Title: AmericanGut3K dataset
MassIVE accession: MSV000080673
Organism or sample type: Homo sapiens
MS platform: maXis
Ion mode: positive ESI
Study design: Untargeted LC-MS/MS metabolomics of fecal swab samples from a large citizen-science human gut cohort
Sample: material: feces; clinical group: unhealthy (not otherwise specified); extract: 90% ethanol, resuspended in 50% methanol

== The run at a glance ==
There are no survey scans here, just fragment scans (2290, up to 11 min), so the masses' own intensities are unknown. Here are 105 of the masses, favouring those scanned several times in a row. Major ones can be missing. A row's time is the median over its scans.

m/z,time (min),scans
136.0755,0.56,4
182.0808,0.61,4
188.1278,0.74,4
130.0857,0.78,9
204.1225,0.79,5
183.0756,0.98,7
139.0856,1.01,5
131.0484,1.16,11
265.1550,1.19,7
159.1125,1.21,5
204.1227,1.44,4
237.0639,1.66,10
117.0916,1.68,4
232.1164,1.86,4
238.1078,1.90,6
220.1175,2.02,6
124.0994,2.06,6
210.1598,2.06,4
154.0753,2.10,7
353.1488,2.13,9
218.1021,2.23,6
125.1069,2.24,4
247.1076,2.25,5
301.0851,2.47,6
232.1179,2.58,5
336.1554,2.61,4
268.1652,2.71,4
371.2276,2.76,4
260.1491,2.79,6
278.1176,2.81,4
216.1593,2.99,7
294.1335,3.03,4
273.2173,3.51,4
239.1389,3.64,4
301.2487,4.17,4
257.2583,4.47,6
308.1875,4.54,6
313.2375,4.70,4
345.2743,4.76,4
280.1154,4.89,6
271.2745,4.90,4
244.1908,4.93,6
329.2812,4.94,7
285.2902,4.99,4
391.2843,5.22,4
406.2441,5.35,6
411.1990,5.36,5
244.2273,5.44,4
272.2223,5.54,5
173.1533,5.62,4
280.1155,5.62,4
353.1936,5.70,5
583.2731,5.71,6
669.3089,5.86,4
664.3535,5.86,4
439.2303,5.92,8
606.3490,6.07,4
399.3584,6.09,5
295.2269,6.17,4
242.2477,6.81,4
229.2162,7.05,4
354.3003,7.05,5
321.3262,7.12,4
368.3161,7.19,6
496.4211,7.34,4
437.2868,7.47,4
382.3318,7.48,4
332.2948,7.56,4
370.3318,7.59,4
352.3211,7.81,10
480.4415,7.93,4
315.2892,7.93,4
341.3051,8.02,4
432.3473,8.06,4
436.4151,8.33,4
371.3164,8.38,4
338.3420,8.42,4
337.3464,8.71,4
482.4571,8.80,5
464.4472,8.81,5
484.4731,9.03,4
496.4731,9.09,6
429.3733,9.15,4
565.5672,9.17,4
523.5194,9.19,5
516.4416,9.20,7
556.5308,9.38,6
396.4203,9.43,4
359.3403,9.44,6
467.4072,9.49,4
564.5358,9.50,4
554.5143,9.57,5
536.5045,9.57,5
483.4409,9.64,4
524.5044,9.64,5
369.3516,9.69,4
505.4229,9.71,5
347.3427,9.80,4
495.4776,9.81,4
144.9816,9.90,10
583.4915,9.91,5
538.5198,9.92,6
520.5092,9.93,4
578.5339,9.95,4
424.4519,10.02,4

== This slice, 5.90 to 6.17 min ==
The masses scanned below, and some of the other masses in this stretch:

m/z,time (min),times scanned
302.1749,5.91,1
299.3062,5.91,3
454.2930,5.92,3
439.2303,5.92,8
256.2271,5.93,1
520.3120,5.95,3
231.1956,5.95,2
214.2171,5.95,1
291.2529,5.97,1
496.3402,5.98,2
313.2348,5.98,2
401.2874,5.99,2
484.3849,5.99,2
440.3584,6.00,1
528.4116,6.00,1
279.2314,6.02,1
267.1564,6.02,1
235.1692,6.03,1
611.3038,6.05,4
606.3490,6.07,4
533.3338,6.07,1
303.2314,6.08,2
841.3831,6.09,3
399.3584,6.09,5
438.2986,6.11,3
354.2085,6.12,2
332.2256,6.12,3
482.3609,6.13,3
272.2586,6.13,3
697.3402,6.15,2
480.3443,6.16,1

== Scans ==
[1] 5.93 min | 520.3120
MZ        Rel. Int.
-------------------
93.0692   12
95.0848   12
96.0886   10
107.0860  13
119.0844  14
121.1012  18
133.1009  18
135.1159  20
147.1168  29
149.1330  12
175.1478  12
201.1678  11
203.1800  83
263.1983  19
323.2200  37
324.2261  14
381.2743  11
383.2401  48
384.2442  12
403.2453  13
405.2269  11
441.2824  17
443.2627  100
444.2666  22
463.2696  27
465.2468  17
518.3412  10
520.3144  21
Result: Best ion formula, uncertain: C25H46NO10+. This scan alone may not settle the call. Confidence 0.81.
Peaks:
  93.0692 C7H9+
  95.0848 C7H11+
  107.0860 C8H11+
  119.0844 C9H11+
  121.1012 C9H13+
  133.1009 C10H13+
  135.1159 C10H15+
  147.1168 C11H15+
  149.1330 C11H17+
  175.1478 C13H19+
  323.2200 C19H31O4+ (loss of C6H15NO6)
  383.2401 C21H35O6+ (loss of C4H11NO4)
  403.2453 C24H35O5+
  405.2269 C23H33O6+
  441.2824 C24H41O7+ (loss of CH5NO3)
  443.2627 C23H39O8+ (loss of C2H7NO2)
  520.3144 C25H46NO10+ (precursor)

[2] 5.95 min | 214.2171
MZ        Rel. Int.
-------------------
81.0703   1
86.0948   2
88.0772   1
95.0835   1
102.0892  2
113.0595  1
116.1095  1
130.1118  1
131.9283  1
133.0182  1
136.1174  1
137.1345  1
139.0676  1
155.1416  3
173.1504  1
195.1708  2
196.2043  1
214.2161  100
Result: Best ion formula, uncertain: C13H28NO+. This scan alone may not settle the call.

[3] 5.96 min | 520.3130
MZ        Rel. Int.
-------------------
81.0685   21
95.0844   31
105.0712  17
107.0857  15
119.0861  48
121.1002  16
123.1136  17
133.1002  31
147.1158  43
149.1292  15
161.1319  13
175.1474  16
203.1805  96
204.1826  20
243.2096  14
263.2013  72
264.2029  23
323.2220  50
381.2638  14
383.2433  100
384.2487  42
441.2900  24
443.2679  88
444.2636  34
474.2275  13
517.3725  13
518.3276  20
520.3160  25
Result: Best ion formula, uncertain: C25H46NO10+. This scan alone may not settle the call.

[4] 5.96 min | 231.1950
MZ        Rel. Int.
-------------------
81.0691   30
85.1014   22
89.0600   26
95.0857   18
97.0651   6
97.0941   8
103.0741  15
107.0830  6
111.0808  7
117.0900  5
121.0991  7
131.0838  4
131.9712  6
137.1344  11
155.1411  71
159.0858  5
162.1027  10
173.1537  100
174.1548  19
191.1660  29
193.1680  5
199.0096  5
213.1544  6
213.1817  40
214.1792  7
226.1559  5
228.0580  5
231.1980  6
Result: Ion C13H27O3+, likely [M+H]+ of C13H26O3; structure open. Confidence 0.78.
Ranked candidates for C13H26O3 [M+H]+:
  2-hydroxypropyl decanoate, CCCCCCCCCC(=O)OCC(C)O, p=0.07
  not listed, p=0.93
Peaks:
  81.0691 C6H9+
  85.1014 C6H13+ (loss of C7H14O3)
  95.0857 C7H11+
  97.0651 C6H9O+
  103.0741 C5H11O2+ (loss of C8H16O)
  111.0808 C7H11O+
  117.0900 C6H13O2+ (loss of C7H14O)
  173.1537 C10H21O2+ (loss of C3H6O)

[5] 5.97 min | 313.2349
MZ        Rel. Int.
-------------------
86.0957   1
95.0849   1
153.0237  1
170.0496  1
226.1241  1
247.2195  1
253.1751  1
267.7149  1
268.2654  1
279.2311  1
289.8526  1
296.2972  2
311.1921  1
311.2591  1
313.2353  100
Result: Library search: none. No confident formula. Fragments with one fitting formula: 95.0849 C7H11+, 86.0957 C5H12N+.

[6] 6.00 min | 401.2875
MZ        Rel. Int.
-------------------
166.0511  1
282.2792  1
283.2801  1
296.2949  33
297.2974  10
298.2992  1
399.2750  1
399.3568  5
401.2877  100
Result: Composition C20H42NaO6+; not identified further. Another ion of the same compound would help confirm this.

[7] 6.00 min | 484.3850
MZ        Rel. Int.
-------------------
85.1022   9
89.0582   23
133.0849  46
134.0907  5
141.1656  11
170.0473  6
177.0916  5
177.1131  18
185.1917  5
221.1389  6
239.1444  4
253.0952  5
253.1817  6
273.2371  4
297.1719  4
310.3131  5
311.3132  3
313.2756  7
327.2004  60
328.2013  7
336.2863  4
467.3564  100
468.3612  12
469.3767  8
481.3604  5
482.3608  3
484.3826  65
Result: Best ion formula, uncertain: C24H54NO8+. This scan alone may not settle the call. Confidence 0.70.
Ranked candidates for C24H50O8 [M+NH4]+:
  CCCCCCCCCCOCCOCCOCCOCCOCCOCCOCCO, p=0.24
  not listed, p=0.76
Peaks:
  133.0849 C6H13O3+
  327.2004 C14H31O8+ (loss of C10H23N)
  467.3564 C24H51O8+ (loss of NH3)
  484.3826 C24H54NO8+ (precursor)

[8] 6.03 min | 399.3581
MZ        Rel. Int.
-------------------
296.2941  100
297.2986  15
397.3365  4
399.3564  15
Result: Likely pendecamaine, CCCCCCCCCCCCCCCC(=O)NCCC[N+](C)(C)CC(=O)[O-] or a close isomer (C23H46N2O3, [M+H]+). Confidence 0.78. Likely class: Carboxylic acids and derivatives. This scan alone may not settle the call.
Peaks:
  296.2941 C19H38NO+ (loss of C4H9NO2)
  399.3564 C23H47N2O3+ (precursor)

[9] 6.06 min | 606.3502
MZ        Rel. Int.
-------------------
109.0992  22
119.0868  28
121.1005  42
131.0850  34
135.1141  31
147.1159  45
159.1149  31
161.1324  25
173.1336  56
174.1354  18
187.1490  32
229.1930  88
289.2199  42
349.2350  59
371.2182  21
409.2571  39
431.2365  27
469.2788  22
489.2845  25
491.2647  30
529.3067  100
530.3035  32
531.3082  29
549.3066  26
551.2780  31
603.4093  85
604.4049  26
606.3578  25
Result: Best ion formula, uncertain: C29H52NO12+. This scan alone may not settle the call.

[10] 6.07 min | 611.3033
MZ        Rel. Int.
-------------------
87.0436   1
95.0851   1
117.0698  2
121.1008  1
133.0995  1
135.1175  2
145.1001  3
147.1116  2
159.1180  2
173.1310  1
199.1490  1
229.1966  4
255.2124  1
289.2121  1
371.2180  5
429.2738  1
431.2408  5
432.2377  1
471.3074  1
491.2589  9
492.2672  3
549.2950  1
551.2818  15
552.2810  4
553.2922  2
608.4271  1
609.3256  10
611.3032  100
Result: Best ion formula, uncertain: C29H48NaO12+. This scan alone may not settle the call. Confidence 0.79.
Peaks:
  87.0436 C4H7O2+
  95.0851 C7H11+
  117.0698 C9H9+
  121.1008 C9H13+
  145.1001 C11H13+
  173.1310 C13H17+
  289.2121 C17H30NaO2+
  371.2180 C21H32NaO4+
  431.2408 C23H36NaO6+ (loss of C6H12O6)
  471.3074 C27H44NaO5+ (loss of C2H4O7)
  491.2589 C25H40NaO8+ (loss of C4H8O4)
  492.2672 C25H41NaO8+•
  551.2818 C27H44NaO10+ (loss of C2H4O2)
  611.3032 C29H48NaO12+ (precursor)

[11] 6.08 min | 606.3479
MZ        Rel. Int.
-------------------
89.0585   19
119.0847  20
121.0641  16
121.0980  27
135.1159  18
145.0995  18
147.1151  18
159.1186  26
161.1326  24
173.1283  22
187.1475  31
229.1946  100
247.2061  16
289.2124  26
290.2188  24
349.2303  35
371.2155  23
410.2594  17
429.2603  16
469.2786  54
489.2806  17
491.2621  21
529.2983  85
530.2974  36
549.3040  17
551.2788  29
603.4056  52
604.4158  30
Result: Best ion formula, uncertain: C29H52NO12+. This scan alone may not settle the call.

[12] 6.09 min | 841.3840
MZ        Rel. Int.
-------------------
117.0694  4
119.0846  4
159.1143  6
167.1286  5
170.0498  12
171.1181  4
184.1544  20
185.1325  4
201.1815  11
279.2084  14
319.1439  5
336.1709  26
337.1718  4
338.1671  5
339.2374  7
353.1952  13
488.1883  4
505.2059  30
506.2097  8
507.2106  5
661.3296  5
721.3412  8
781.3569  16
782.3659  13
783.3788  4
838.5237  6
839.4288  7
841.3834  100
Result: Best ion formula, uncertain: C41H54N8NaO10+. This scan alone may not settle the call. Confidence 0.72.
Peaks:
  117.0694 C9H9+
  119.0846 C9H11+
  167.1286 C8H15N4+
  184.1544 C8H18N5+
  185.1325 C14H17+
  201.1815 C8H21N6+
  841.3834 C41H54N8NaO10+ (precursor)

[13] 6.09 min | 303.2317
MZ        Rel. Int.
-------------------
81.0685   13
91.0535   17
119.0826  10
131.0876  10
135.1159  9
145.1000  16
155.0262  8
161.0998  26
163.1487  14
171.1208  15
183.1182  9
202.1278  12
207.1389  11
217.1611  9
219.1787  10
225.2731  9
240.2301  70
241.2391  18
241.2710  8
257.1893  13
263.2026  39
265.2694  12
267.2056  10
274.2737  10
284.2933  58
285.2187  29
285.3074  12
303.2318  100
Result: Best ion formula, uncertain: C20H31O2+.

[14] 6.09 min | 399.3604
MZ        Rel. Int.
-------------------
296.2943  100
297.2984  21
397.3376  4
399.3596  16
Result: Likely pendecamaine, CCCCCCCCCCCCCCCC(=O)NCCC[N+](C)(C)CC(=O)[O-] or a close isomer (C23H46N2O3, [M+H]+). Confidence 0.80. Likely class: Carboxylic acids and derivatives.
Peaks:
  296.2943 C19H38NO+ (loss of C4H9NO2)
  399.3596 C23H47N2O3+ (precursor)

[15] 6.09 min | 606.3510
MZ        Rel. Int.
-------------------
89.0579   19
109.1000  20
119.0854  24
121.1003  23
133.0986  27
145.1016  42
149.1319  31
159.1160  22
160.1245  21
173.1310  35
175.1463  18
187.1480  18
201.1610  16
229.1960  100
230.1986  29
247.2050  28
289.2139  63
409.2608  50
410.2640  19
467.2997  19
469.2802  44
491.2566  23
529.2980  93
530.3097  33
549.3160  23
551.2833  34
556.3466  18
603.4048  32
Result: Best ion formula, uncertain: C29H52NO12+. This scan alone may not settle the call. Confidence 0.61.
Peaks:
  109.1000 C8H13+
  119.0854 C9H11+
  121.1003 C9H13+
  145.1016 C11H13+
  149.1319 C11H17+
  159.1160 C12H15+
  160.1245 C12H16+•
  173.1310 C13H17+
  187.1480 C14H19+
  247.2050 C17H27O+
  409.2608 C26H35NO3+•
  467.2997 C26H43O7+ (loss of C3H9NO5)
  469.2802 C28H39NO5+•
  529.2980 C27H45O10+ (loss of C2H7NO2)

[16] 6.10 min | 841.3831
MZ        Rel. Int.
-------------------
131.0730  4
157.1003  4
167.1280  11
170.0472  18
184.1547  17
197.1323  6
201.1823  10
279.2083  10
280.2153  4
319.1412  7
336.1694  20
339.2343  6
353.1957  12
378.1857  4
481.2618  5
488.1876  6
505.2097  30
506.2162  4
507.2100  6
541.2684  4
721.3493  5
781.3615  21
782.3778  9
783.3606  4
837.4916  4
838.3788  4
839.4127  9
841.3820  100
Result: Best ion formula, uncertain: C41H54N8NaO10+. This scan alone may not settle the call. Confidence 0.61.
Peaks:
  131.0730 C9H9N+•
  157.1003 C12H13+
  167.1280 C8H15N4+
  170.0472 C10H6N2O+•
  184.1547 C8H18N5+
  197.1323 C15H17+
  201.1823 C8H21N6+
  336.1694 C20H22N3O2+
  721.3493 C35H50N6NaO9+ (loss of C6H4N2O)
  781.3615 C39H50N8NaO8+ (loss of C2H4O2)
  841.3820 C41H54N8NaO10+ (precursor)

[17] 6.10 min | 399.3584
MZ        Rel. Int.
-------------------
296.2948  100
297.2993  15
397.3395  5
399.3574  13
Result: Likely pendecamaine, CCCCCCCCCCCCCCCC(=O)NCCC[N+](C)(C)CC(=O)[O-] or a close isomer (C23H46N2O3, [M+H]+). Confidence 0.80. Likely class: Carboxylic acids and derivatives.
Peaks:
  296.2948 C19H38NO+ (loss of C4H9NO2)
  399.3574 C23H47N2O3+ (precursor)

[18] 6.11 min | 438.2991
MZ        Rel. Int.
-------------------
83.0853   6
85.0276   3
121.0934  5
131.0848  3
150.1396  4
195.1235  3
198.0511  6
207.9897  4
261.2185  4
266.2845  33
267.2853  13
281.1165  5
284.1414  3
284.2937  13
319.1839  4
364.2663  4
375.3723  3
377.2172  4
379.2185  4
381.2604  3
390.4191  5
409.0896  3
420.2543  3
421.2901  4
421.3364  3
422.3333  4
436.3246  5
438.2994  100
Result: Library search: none. No confident formula. Fragments with one fitting formula: 131.0848 C10H11+, 85.0276 C4H5O2+, 83.0853 C6H11+.

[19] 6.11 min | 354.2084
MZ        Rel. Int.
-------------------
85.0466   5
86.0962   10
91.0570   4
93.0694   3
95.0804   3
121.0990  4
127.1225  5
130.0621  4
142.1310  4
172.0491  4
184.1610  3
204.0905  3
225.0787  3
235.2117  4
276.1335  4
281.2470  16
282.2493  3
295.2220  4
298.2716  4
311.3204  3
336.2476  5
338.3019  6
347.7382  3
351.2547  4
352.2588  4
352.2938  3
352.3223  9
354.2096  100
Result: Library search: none. No confident formula. Fragments with one fitting formula: 127.1225 C7H15N2+, 93.0694 C7H9+, 86.0962 C5H12N+.

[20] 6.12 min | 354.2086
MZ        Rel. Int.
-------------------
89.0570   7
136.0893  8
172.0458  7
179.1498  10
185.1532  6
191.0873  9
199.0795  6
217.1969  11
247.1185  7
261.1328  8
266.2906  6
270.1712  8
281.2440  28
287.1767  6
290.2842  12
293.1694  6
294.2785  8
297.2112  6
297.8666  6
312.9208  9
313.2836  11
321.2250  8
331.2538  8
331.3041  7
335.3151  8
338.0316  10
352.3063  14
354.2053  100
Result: Best ion formula, uncertain: C17H33NNaO3S+. Another ion of the same compound would help confirm this.

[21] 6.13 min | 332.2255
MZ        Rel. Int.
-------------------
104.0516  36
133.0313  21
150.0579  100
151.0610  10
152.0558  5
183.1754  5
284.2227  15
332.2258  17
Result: Tentatively Met-C12:0, CCCCCCCCCCCC(=O)NC(CCSC)C(=O)O or a related isomer (C17H33NO3S, [M+H]+). Confidence 0.67. Likely class: Carboxylic acids and derivatives. This scan alone may not settle the call.
Peaks:
  104.0516 C4H10NS+
  133.0313 C5H9O2S+ (loss of C12H25NO)
  150.0579 C5H12NO2S+ (loss of C12H22O)
  332.2258 C17H34NO3S+ (precursor)

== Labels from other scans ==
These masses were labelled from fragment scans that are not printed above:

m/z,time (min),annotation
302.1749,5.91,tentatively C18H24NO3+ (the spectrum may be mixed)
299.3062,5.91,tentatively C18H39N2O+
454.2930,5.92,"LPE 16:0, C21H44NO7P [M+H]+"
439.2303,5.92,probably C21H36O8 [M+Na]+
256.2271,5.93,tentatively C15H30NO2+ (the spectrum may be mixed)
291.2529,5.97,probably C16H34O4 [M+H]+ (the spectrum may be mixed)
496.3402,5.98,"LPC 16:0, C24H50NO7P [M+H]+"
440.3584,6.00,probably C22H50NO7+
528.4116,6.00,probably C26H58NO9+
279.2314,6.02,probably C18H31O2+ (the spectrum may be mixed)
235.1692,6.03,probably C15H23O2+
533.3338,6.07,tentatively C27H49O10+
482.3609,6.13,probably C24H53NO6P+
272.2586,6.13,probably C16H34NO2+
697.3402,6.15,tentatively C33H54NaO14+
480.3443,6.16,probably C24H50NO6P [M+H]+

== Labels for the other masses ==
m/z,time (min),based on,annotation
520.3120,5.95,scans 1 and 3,tentatively C25H46NO10+
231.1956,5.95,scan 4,probably C13H26O3 [M+H]+
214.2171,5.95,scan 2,tentatively C13H28NO+
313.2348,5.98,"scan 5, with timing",probably [M+Na]+ of the molecule that gives 291.2529 (C16H34O4)
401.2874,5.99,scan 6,probably C20H42NaO6+
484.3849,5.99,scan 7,tentatively C24H54NO8+
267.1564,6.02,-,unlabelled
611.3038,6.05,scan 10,tentatively C29H48NaO12+
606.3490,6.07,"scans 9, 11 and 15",tentatively C29H52NO12+
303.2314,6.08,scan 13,tentatively C20H31O2+
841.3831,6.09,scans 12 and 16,tentatively C41H54N8NaO10+
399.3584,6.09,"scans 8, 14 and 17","likely pendecamaine or an isomer, C23H46N2O3 [M+H]+, usually a lab contaminant"
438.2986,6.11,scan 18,unlabelled
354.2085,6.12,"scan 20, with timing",probably [M+Na]+ of the molecule that gives 332.2256 (tentatively Met-C12:0 or an isomer)
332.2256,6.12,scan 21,"tentatively Met-C12:0 or an isomer, C17H33NO3S [M+H]+"

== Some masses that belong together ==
- At 5.97 min, 2 masses probably come from one molecule, C16H34O4: 291.2529 [M+H]+ and 313.2348 [M+Na]+.
- At 6.12 min, 2 masses probably come from one molecule, tentatively Met-C12:0 or an isomer (C17H33NO3S): 332.2256 [M+H]+ and 354.2085 [M+Na]+.